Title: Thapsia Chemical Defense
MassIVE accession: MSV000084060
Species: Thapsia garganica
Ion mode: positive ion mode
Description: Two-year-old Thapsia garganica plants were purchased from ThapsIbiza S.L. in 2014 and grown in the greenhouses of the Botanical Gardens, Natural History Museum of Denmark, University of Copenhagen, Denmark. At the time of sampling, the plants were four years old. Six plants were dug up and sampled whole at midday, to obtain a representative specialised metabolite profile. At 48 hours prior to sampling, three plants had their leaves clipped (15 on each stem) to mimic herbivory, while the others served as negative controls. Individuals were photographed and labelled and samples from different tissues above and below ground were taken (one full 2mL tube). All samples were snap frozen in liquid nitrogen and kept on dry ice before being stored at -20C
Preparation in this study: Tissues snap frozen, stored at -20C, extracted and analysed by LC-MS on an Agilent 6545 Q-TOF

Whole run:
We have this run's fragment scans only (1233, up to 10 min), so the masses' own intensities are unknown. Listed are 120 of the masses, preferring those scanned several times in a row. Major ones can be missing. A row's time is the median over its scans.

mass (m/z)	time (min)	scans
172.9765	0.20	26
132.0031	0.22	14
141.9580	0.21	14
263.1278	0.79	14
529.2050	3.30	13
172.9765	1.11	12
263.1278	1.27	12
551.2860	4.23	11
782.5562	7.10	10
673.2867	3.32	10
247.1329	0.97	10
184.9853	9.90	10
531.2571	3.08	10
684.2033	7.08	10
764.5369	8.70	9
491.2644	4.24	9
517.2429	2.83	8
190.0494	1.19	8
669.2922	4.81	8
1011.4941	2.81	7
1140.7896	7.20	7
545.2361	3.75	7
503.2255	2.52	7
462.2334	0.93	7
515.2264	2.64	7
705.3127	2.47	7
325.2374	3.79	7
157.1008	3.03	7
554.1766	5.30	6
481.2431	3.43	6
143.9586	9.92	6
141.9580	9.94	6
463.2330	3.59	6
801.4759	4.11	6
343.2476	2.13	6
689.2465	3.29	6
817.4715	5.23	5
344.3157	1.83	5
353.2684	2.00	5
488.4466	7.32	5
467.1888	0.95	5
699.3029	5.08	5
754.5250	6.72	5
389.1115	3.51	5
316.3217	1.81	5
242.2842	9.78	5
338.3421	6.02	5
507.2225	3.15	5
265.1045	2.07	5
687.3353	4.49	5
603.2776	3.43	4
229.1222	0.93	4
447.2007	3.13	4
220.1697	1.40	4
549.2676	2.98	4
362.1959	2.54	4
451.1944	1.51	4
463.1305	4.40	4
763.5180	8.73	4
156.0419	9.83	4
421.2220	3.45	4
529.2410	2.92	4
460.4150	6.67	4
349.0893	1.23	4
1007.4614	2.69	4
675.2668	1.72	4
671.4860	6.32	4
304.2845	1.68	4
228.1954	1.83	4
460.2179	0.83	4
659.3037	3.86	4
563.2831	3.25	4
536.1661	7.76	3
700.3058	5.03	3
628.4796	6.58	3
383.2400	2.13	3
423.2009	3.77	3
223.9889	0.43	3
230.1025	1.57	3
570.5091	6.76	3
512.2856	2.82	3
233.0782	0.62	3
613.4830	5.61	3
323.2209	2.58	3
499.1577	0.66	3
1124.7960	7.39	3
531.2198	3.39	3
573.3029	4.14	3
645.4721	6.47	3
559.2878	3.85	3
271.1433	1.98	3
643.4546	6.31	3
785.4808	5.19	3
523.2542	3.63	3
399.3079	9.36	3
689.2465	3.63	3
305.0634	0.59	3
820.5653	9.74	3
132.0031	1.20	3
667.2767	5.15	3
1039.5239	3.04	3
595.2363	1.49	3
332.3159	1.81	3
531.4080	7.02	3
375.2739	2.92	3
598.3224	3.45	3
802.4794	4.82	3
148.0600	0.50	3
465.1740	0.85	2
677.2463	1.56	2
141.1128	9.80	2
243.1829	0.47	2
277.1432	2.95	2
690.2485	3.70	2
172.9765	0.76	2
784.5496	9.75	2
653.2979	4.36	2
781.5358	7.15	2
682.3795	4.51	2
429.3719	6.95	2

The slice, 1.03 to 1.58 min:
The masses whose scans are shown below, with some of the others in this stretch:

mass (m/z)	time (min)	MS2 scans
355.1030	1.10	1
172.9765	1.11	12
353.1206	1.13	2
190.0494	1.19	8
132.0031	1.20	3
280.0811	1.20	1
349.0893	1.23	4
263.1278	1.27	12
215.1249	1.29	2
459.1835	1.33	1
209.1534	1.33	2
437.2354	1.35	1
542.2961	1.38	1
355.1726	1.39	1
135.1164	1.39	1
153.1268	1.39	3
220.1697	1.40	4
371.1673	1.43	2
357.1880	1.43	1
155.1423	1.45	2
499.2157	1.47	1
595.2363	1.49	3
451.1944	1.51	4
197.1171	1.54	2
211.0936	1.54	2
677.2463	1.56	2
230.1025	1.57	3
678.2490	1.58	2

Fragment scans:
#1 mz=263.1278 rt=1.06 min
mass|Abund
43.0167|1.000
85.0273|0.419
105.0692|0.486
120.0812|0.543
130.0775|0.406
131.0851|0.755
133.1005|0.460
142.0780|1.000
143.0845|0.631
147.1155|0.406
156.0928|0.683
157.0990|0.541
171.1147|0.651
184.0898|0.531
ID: Losses from the precursor: C5H8O4 to 131.0851. Low-mass fragments fit 133.1005 C10H13+, 131.0851 C10H11+, 120.0812 C8H10N+, 105.0692 C8H9+, 43.0167 C2H3O+. No formula scored well. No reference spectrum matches.

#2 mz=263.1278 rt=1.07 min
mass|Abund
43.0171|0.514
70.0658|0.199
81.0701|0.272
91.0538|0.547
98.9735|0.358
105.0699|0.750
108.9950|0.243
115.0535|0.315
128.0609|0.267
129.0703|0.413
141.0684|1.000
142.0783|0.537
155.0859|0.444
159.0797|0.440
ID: Low-mass fragments fit 155.0859 C12H11+, 129.0703 C10H9+, 115.0535 C9H7+, 105.0699 C8H9+, 91.0538 C7H7+, 81.0701 C6H9+, 70.0658 C4H8N+, 43.0171 C2H3O+. No formula scored well. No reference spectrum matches.

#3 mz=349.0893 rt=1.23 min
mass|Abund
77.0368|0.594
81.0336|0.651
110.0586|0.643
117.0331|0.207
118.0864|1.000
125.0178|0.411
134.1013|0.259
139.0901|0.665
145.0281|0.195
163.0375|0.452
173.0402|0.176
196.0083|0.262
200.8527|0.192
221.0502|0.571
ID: Composition C15H18NaO8+; not identified further. This scan alone may not settle the call. Much of the strong signal is not assigned to this ion.

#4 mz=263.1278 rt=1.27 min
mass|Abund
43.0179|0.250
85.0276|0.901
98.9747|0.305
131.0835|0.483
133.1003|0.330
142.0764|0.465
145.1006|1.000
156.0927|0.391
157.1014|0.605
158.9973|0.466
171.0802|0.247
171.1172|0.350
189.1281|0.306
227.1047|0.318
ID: Ion C15H19O4+, likely [M+H]+ of C15H18O4; structure open.
Peaks:
43.0179: C2H3O+
85.0276: C4H5O2+
133.1003: C10H13+
142.0764: C11H10+•
145.1006: C11H13+
156.0927: C12H12+•
157.1014: C12H13+
171.0802: C12H11O+ loss of C3H8O3
171.1172: C13H15+ loss of C2H4O4
189.1281: C13H17O+ loss of C2H2O3
227.1047: C15H15O2+ loss of 2 H2O

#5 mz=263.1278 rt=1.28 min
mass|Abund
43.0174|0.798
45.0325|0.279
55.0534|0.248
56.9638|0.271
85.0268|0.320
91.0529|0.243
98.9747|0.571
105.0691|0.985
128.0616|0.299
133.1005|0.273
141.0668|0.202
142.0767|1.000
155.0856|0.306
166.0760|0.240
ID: Ion C15H19O4+, likely [M+H]+ of C15H18O4; structure open.
Peaks:
43.0174: C2H3O+
45.0325: C2H5O+
55.0534: C4H7+
91.0529: C7H7+
105.0691: C8H9+
128.0616: C10H8+•
133.1005: C10H13+
142.0767: C11H10+•
155.0856: C12H11+

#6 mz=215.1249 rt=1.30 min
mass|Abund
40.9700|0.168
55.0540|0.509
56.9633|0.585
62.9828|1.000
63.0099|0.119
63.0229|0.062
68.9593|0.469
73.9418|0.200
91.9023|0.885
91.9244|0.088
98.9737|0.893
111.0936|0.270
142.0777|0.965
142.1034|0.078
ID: No formula scored well. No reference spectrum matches.

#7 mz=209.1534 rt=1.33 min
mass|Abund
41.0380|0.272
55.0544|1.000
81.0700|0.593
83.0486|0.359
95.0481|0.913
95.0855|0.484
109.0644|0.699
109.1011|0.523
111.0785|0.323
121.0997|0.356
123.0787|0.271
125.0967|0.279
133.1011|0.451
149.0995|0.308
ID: Ion C13H21O2+, likely [M+H]+ of C13H20O2; structure open.
Candidates for C13H20O2 [M+H]+, with the chance of each:
CC(=O)C=CC12OC1(C)CCCC2(C)C, p=17%
CC1=CC(=O)CC(C)(C)C1C=CC(C)O, p=4%
not listed, p=79%
Peaks:
41.0380: C3H5+
55.0544: C4H7+
81.0700: C6H9+
83.0486: C5H7O+
95.0481: C6H7O+
95.0855: C7H11+
109.0644: C7H9O+
109.1011: C8H13+
125.0967: C8H13O+ loss of C5H8O
133.1011: C10H13+ loss of C3H8O2

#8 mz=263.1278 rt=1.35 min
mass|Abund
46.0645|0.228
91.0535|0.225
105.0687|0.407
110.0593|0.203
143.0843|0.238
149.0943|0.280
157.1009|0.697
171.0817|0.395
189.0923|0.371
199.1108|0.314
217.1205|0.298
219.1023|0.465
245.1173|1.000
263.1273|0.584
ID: Ion C15H19O4+, likely [M+H]+ of C15H18O4; structure open.
Peaks:
91.0535: C7H7+
105.0687: C8H9+
143.0843: C11H11+
157.1009: C12H13+
199.1108: C14H15O+ loss of CH2O2 + H2O
217.1205: C14H17O2+ loss of CH2O2
219.1023: C13H15O3+ loss of C2H4O
245.1173: C15H17O3+ loss of H2O
263.1273: C15H19O4+ (precursor)

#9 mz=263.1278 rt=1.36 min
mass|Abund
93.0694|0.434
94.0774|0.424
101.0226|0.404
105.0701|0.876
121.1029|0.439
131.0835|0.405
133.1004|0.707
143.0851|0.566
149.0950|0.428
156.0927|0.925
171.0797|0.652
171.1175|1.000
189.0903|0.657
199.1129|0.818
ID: Ion C15H19O4+, likely [M+H]+ of C15H18O4; structure open.
Peaks:
93.0694: C7H9+
101.0226: C4H5O3+
105.0701: C8H9+
133.1004: C10H13+
143.0851: C11H11+
149.0950: C10H13O+
156.0927: C12H12+•
171.0797: C12H11O+ loss of C3H8O3
171.1175: C13H15+ loss of C2H4O4
189.0903: C12H13O2+ loss of C3H6O2

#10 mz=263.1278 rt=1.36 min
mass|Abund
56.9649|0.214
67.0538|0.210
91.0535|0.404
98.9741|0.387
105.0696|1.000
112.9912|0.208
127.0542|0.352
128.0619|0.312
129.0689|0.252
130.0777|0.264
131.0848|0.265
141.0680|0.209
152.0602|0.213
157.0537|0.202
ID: Ion C15H19O4+, likely [M+H]+ of C15H18O4; structure open.
Peaks:
67.0538: C5H7+
91.0535: C7H7+
105.0696: C8H9+
127.0542: C10H7+
128.0619: C10H8+•
129.0689: C10H9+
130.0777: C10H10+•
131.0848: C10H11+

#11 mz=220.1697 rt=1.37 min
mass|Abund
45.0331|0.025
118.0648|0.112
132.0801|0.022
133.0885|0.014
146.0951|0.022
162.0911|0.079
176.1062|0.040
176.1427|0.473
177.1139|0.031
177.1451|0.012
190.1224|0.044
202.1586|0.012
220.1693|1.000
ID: Ion C14H22NO+, likely [M+H]+ of C14H21NO; structure open.
Candidates for C14H21NO [M+H]+, with the chance of each:
4-(4-butylphenyl)morpholine, CCCCc1ccc(N2CCOCC2)cc1, p=14%
4-[4-(2-methylpropyl)phenyl]morpholine, CC(C)Cc1ccc(N2CCOCC2)cc1, p=5%
4-[3-(2-methylpropyl)phenyl]morpholine, CC(C)Cc1cccc(N2CCOCC2)c1, p=4%
not listed, p=77%
Peaks:
45.0331: C2H5O+
118.0648: C8H8N+
132.0801: C9H10N+ loss of C5H12O
146.0951: C10H12N+ loss of C4H10O
162.0911: C10H12NO+ loss of C4H10
176.1062: C11H14NO+ loss of C3H8
176.1427: C12H18N+ loss of C2H4O
190.1224: C12H16NO+ loss of C2H6
220.1693: C14H22NO+ (precursor)

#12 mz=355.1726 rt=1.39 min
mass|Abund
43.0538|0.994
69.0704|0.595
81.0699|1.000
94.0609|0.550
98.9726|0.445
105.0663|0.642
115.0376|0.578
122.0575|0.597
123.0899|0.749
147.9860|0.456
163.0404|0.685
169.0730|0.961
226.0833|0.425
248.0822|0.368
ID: Ion C16H28NaO7+, likely [M+Na]+ of C16H28O7; structure open. This scan alone may not settle the call.
Peaks:
43.0538: C3H7+
69.0704: C5H9+
81.0699: C6H9+
115.0376: C5H7O3+

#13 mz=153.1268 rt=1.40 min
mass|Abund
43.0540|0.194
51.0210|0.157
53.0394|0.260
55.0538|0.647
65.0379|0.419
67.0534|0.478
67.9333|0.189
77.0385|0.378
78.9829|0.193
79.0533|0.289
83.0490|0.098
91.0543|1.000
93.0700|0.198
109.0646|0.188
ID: Ion C10H17O+, likely [M+H]+ of C10H16O; structure open.
Candidates for C10H16O [M+H]+, with the chance of each:
Piperitone, CC1=CC(=O)C(C(C)C)CC1, p=17%
carvotanacetone, CC1=CCC(C(C)C)CC1=O, p=7%
Phellandral, (R)-, CC(C)C1CC=C(C=O)CC1, p=5%
Myrtenol, CC1(C)C2CC=C(CO)C1C2, p=3%
not listed, p=68%
Peaks:
43.0540: C3H7+
53.0394: C4H5+
55.0538: C4H7+ loss of C6H10O
65.0379: C5H5+ loss of C5H12O
67.0534: C5H7+ loss of C5H10O
77.0385: C6H5+
79.0533: C6H7+ loss of C4H10O
83.0490: C5H7O+ loss of C5H10
91.0543: C7H7+
93.0700: C7H9+ loss of C3H8O
109.0646: C7H9O+ loss of C3H8

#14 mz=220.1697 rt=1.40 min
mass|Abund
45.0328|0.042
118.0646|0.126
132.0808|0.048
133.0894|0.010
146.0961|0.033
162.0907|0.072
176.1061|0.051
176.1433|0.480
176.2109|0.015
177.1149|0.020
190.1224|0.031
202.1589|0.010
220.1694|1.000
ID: Ion C14H22NO+, likely [M+H]+ of C14H21NO; structure open.
Candidates for C14H21NO [M+H]+, with the chance of each:
4-(4-butylphenyl)morpholine, CCCCc1ccc(N2CCOCC2)cc1, p=14%
4-[4-(2-methylpropyl)phenyl]morpholine, CC(C)Cc1ccc(N2CCOCC2)cc1, p=5%
4-[3-(2-methylpropyl)phenyl]morpholine, CC(C)Cc1cccc(N2CCOCC2)c1, p=4%
not listed, p=77%
Peaks:
45.0328: C2H5O+
118.0646: C8H8N+
132.0808: C9H10N+ loss of C5H12O
146.0961: C10H12N+ loss of C4H10O
162.0907: C10H12NO+ loss of C4H10
176.1061: C11H14NO+ loss of C3H8
176.1433: C12H18N+ loss of C2H4O
190.1224: C12H16NO+ loss of C2H6
220.1694: C14H22NO+ (precursor)

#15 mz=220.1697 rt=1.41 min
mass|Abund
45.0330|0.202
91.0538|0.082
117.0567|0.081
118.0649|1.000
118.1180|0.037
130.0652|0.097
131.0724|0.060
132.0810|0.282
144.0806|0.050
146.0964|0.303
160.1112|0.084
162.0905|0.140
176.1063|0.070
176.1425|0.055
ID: Ion C14H22NO+, likely [M+H]+ of C14H21NO; structure open.
Peaks:
45.0330: C2H5O+
91.0538: C7H7+
118.0649: C8H8N+
132.0810: C9H10N+ loss of C5H12O
146.0964: C10H12N+ loss of C4H10O
160.1112: C11H14N+ loss of C3H8O
162.0905: C10H12NO+ loss of C4H10
176.1063: C11H14NO+ loss of C3H8
176.1425: C12H18N+ loss of C2H4O

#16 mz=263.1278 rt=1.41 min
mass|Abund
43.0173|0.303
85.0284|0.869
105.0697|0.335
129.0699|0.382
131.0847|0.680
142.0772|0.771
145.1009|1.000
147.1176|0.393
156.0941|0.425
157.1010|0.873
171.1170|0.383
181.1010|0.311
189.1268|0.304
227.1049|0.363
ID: Ion C15H19O4+, likely [M+H]+ of C15H18O4; structure open.
Peaks:
43.0173: C2H3O+
85.0284: C4H5O2+
105.0697: C8H9+
129.0699: C10H9+
131.0847: C10H11+
142.0772: C11H10+•
145.1009: C11H13+
147.1176: C11H15+
156.0941: C12H12+•
157.1010: C12H13+
171.1170: C13H15+ loss of C2H4O4
181.1010: C14H13+
189.1268: C13H17O+ loss of C2H2O3
227.1049: C15H15O2+ loss of 2 H2O

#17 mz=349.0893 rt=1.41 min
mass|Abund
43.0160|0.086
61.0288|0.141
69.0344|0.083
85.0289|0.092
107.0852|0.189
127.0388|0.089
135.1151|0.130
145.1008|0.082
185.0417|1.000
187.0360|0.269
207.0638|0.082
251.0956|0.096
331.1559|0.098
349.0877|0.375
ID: Ion C15H18NaO8+, likely [M+Na]+ of C15H18O8; structure open.
Candidates for C15H18O8 [M+Na]+, with the chance of each:
O=C(O)C(=Cc1ccccc1)OC1OC(CO)C(O)C(O)C1O, p=7%
O=C(O)C=Cc1ccccc1OC1OC(CO)C(O)C(O)C1O, p=3%
not listed, p=90%
Peaks:
61.0288: C2H5O2+
69.0344: C4H5O+
85.0289: C4H5O2+
107.0852: C8H11+
127.0388: C6H7O3+
145.1008: C11H13+
185.0417: C6H10NaO5+
187.0360: C9H8NaO3+
349.0877: C15H18NaO8+ (precursor)

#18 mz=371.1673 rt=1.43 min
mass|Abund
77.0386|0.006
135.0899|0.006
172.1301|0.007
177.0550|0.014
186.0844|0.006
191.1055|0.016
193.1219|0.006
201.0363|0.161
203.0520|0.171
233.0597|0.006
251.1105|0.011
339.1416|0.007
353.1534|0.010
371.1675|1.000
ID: Ion C16H28NaO8+, likely [M+Na]+ of C16H28O8; structure open.
Peaks:
177.0550: C10H9O3+
191.1055: C12H15O2+
201.0363: C6H10NaO6+
203.0520: C6H12NaO6+
251.1105: C10H19O7+
371.1675: C16H28NaO8+ (precursor)

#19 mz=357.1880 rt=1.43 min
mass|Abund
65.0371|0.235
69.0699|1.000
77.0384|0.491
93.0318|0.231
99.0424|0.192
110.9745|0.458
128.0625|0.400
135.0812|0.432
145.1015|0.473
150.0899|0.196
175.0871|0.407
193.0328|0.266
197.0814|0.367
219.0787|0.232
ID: Low-mass fragments fit 145.1015 C11H13+, 135.0812 C9H11O+, 77.0384 C6H5+, 69.0699 C5H9+. No formula scored well. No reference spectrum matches.

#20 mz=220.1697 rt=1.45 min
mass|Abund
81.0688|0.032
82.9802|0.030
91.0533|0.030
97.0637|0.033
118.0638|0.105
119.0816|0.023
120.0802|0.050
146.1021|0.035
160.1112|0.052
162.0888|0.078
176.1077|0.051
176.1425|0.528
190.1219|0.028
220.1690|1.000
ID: Ion C14H22NO+, likely [M+H]+ of C14H21NO; structure open.
Candidates for C14H21NO [M+H]+, with the chance of each:
4-(4-butylphenyl)morpholine, CCCCc1ccc(N2CCOCC2)cc1, p=14%
4-[4-(2-methylpropyl)phenyl]morpholine, CC(C)Cc1ccc(N2CCOCC2)cc1, p=5%
4-[3-(2-methylpropyl)phenyl]morpholine, CC(C)Cc1cccc(N2CCOCC2)c1, p=4%
not listed, p=77%
Peaks:
81.0688: C6H9+
91.0533: C7H7+
97.0637: C6H9O+
118.0638: C8H8N+
120.0802: C8H10N+
160.1112: C11H14N+ loss of C3H8O
176.1077: C11H14NO+ loss of C3H8
176.1425: C12H18N+ loss of C2H4O
190.1219: C12H16NO+ loss of C2H6
220.1690: C14H22NO+ (precursor)

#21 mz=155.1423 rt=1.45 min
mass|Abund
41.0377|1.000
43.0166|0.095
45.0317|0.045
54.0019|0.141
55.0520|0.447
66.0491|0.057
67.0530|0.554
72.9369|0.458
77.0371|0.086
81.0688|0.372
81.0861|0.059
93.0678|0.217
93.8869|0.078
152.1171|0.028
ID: Ion C10H19O+, likely [M+H]+ of C10H18O; structure open.
Candidates for C10H18O [M+H]+, with the chance of each:
cyclohexanone, 4-(1,1-dimethylethyl)-, CC(C)(C)C1CCC(=O)CC1, p=13%
menthone, CC1CCC(C(C)C)C(=O)C1, p=5%
Alpha-Terpineol, CC1=CCC(C(C)(C)O)CC1, p=4%
not listed, p=78%
Peaks:
41.0377: C3H5+
43.0166: C2H3O+
67.0530: C5H7+ loss of C5H12O
81.0688: C6H9+ loss of C4H10O

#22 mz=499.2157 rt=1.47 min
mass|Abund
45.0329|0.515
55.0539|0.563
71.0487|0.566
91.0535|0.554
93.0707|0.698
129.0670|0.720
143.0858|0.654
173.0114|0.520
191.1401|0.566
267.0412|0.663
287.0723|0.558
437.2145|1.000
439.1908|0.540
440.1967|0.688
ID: Low-mass fragments fit 143.0858 C11H11+, 93.0707 C7H9+, 91.0535 C7H7+, 55.0539 C4H7+, 45.0329 C2H5O+. No formula scored well. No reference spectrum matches.

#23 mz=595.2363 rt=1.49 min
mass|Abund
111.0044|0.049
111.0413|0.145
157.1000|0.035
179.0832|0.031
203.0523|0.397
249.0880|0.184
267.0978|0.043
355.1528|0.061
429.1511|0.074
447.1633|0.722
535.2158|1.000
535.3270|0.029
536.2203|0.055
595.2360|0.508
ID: Ion C27H40NaO13+, likely [M+Na]+ of C27H40O13; structure open.
Peaks:
111.0044: C3H4NaO3+
111.0413: C4H8NaO2+
203.0523: C6H12NaO6+
249.0880: C15H14NaO2+
267.0978: C15H16NaO3+
355.1528: C19H24NaO5+
429.1511: C21H26NaO8+
447.1633: C21H28NaO9+
595.2360: C27H40NaO13+ (precursor)

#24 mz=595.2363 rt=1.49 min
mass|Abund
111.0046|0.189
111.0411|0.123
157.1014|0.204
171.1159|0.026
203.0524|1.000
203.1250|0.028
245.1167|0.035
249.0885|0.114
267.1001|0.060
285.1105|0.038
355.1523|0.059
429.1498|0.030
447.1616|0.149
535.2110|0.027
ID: Ion C27H40NaO13+, likely [M+Na]+ of C27H40O13; structure open.
Peaks:
111.0046: C3H4NaO3+
111.0411: C4H8NaO2+
157.1014: C12H13+
203.0524: C6H12NaO6+
249.0885: C15H14NaO2+
355.1523: C19H24NaO5+
447.1616: C21H28NaO9+

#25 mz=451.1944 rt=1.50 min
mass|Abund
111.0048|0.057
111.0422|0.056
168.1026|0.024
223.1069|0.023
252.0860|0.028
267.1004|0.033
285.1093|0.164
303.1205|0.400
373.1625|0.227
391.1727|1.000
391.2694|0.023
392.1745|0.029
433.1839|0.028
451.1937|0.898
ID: Tentative composition C21H32NaO9+. This scan alone may not settle the call.
Peaks:
111.0048: C3H4NaO3+
111.0422: C4H8NaO2+
285.1093: C15H18NaO4+
303.1205: C15H20NaO5+
391.1727: C19H28NaO7+ loss of C2H4O2
451.1937: C21H32NaO9+ (precursor)

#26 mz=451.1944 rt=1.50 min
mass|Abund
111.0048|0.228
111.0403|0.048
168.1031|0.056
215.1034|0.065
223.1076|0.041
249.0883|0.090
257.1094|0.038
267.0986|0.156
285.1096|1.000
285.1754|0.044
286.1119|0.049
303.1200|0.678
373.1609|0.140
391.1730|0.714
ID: Tentative composition C21H32NaO9+. This scan alone may not settle the call.
Peaks:
111.0048: C3H4NaO3+
111.0403: C4H8NaO2+
215.1034: C12H16NaO2+
223.1076: C14H16NaO+
285.1096: C15H18NaO4+
303.1200: C15H20NaO5+
373.1609: C19H26NaO6+ loss of C2H6O3
391.1730: C19H28NaO7+ loss of C2H4O2

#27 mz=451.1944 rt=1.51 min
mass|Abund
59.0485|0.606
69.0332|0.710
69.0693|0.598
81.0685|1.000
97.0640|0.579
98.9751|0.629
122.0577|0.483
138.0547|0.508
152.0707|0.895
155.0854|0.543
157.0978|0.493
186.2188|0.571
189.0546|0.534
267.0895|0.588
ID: Ion C21H32NaO9+, likely [M+Na]+ of C21H32O9; structure open. This scan alone may not settle the call.
Peaks:
59.0485: C3H7O+
69.0332: C4H5O+
69.0693: C5H9+
81.0685: C6H9+
97.0640: C6H9O+
155.0854: C12H11+
189.0546: C11H9O3+

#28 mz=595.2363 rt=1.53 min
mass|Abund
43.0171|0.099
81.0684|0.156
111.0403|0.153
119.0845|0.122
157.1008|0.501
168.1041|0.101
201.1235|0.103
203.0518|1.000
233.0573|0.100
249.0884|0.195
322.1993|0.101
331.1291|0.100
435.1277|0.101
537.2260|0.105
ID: Ion C27H40NaO13+, likely [M+Na]+ of C27H40O13; structure open. Class: Prenol lipids. This scan alone may not settle the call.
Peaks:
43.0171: C2H3O+
111.0403: C4H8NaO2+
119.0845: C9H11+
157.1008: C12H13+
201.1235: C12H18NaO+
203.0518: C6H12NaO6+
249.0884: C15H14NaO2+
435.1277: C19H24NaO10+
537.2260: C25H38NaO11+ loss of C2H2O2

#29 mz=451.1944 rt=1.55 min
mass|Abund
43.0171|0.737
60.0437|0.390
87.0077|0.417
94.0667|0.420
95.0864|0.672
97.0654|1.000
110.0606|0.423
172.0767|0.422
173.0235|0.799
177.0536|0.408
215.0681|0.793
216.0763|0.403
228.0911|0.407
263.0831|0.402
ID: Tentative composition C21H32NaO9+. This scan alone may not settle the call.
Peaks:
43.0171: C2H3O+
87.0077: C3H3O3+
95.0864: C7H11+
97.0654: C6H9O+
177.0536: C10H9O3+
215.0681: C11H12NaO3+

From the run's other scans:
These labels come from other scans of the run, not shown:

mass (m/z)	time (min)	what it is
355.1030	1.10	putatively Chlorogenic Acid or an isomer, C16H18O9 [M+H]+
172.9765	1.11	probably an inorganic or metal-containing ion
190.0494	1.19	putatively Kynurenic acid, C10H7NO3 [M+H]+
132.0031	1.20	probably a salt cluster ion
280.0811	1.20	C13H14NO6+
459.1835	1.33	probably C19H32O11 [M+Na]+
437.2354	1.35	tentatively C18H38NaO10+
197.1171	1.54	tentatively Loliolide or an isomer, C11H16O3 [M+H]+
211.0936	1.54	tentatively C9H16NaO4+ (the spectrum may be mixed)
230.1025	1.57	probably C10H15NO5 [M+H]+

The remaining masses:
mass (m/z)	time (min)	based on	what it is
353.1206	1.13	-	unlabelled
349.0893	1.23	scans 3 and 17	probably C15H18O8 [M+Na]+
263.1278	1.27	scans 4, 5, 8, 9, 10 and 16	probably C15H18O4 [M+H]+
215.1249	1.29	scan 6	unlabelled
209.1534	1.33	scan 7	probably C13H20O2 [M+H]+
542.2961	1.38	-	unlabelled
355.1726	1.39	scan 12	probably C16H28O7 [M+Na]+
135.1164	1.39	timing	probably [M+H-H2O]+ of the molecule that gives 153.1268 (C10H16O)
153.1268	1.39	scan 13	probably C10H16O [M+H]+
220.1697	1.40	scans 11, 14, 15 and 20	probably C14H21NO [M+H]+
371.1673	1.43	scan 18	probably C16H28O8 [M+Na]+
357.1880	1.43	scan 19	unlabelled
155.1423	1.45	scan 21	probably C10H18O [M+H]+
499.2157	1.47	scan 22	unlabelled
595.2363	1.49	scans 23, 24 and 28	probably C27H40O13 [M+Na]+
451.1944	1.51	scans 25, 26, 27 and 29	probably C21H32O9 [M+Na]+
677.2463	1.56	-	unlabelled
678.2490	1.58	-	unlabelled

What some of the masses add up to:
- At 1.39 min, 2 masses probably come from one molecule, C10H16O: 153.1268 [M+H]+ and 135.1164 [M+H-H2O]+.